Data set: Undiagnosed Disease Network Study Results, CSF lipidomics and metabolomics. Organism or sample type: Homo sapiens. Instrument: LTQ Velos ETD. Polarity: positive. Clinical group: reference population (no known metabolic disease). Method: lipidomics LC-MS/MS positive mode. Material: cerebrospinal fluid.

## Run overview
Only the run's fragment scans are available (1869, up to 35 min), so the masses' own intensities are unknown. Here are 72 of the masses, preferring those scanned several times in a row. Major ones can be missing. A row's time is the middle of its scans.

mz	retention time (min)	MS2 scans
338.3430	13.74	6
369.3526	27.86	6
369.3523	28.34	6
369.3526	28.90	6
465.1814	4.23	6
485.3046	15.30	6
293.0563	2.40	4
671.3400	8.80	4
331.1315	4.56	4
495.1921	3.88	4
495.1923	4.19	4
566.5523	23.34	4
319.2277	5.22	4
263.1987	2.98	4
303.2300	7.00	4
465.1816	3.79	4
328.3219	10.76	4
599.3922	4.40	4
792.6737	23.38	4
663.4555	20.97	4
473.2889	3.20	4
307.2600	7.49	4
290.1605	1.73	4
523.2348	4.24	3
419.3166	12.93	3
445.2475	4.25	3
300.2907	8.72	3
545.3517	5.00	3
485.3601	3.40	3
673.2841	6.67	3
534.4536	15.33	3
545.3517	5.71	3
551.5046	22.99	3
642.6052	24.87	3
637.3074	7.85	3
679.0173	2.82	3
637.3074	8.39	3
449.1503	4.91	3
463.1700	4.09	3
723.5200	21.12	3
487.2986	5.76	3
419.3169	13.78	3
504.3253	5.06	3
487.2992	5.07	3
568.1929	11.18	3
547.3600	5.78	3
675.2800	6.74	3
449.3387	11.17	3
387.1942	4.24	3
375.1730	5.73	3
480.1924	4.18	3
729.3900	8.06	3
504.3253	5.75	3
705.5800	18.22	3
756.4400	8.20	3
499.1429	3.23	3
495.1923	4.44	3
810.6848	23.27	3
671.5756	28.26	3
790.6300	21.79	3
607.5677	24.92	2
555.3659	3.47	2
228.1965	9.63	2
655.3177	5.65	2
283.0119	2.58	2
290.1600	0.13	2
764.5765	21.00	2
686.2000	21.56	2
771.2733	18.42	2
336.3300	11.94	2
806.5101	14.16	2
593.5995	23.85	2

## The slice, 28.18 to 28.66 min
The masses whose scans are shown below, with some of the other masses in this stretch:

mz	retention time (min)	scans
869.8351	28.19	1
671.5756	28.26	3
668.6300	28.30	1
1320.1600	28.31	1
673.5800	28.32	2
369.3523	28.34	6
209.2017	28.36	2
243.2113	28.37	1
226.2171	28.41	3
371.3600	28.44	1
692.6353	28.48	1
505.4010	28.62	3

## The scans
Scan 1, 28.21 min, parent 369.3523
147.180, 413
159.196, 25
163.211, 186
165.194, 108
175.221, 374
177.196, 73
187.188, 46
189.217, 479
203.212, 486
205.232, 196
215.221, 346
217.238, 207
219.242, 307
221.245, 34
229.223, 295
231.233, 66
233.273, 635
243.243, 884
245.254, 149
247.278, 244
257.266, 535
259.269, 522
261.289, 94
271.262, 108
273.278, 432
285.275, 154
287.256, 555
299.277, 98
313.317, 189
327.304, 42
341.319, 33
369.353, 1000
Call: Composition C27H45+; not identified further. A better scan would help confirm this. Some main peaks are unassigned, so the spectrum may be mixed.

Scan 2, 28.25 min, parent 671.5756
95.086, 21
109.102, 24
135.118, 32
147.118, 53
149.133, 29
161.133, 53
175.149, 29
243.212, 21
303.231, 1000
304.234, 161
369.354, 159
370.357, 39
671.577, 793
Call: Tentatively the lipid CE 18:2 (C45H76O2, [M+Na]+). Confidence 0.57.
Fragment ions:
  671.577: C45H76NaO2+ (precursor)
  369.354: C27H45+
  303.231: C18H32NaO2+
  161.133: C12H17+
  147.118: C11H15+

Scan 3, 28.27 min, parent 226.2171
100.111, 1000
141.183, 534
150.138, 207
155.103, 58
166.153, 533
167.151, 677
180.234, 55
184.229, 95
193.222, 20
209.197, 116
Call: Ion formula probably C14H28NO+. A better scan would help confirm this.

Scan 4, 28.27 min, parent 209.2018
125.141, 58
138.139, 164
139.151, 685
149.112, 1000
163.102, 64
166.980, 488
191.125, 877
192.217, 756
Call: Composition C13H25N2+; not identified further. A better scan would help confirm this.

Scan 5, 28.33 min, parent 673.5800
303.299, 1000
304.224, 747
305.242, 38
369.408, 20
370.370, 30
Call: Ion formula probably C45H76NaO2+. What was isolated is the M+2 isotope of that ion.

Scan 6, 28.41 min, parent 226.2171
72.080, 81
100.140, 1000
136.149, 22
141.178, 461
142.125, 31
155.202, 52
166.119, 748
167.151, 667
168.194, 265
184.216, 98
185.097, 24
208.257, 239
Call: Ion formula probably C14H28NO+. A better scan would help confirm this.

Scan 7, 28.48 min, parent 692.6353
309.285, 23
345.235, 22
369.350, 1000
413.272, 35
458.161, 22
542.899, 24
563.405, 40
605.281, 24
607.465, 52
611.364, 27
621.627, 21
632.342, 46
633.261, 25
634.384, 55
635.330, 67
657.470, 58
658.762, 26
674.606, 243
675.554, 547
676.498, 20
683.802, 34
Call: [M+NH4]+ of CE 20:3, C47H78O2 (rule-based lipid annotation). Double-bond position and branching are not determined.

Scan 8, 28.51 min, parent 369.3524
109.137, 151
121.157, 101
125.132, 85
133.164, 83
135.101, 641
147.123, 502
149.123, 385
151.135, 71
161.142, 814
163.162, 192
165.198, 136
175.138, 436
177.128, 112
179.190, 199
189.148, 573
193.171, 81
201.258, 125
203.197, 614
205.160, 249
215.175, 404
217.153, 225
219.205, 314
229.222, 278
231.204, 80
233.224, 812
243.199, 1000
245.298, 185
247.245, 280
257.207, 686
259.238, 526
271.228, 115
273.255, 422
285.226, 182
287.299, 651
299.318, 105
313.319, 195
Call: Ion formula probably C27H45+. A better scan would help confirm this. Some main peaks are unassigned, so the spectrum may be mixed.

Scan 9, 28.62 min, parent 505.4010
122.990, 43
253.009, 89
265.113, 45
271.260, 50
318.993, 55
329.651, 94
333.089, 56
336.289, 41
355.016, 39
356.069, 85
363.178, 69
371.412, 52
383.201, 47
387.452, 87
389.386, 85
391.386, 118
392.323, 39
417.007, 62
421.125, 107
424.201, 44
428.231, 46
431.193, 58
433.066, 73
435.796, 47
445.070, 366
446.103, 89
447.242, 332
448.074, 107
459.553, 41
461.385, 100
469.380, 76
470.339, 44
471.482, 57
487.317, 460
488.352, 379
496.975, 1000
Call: Ion formula probably C30H53N2O4+. A better scan would help confirm this.

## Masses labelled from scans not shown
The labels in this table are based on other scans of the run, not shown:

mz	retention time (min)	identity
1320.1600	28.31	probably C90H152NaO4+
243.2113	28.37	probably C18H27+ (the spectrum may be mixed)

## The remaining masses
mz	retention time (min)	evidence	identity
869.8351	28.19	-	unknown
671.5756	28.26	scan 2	tentatively CE 18:2, C45H76O2 [M+Na]+
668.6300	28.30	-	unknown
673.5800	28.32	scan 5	perhaps an isotope peak of C45H76NaO2+
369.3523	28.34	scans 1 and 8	probably C27H45+ (the spectrum may be mixed)
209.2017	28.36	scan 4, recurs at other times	probably C13H25N2+ (perhaps background, or a peak's tail)
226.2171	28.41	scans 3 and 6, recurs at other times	tentatively C14H28NO+ (perhaps background, or a peak's tail)
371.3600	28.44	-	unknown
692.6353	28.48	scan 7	CE 20:3, C47H78O2 [M+NH4]+
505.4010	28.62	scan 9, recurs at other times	tentatively C30H53N2O4+ (perhaps background, or a peak's tail)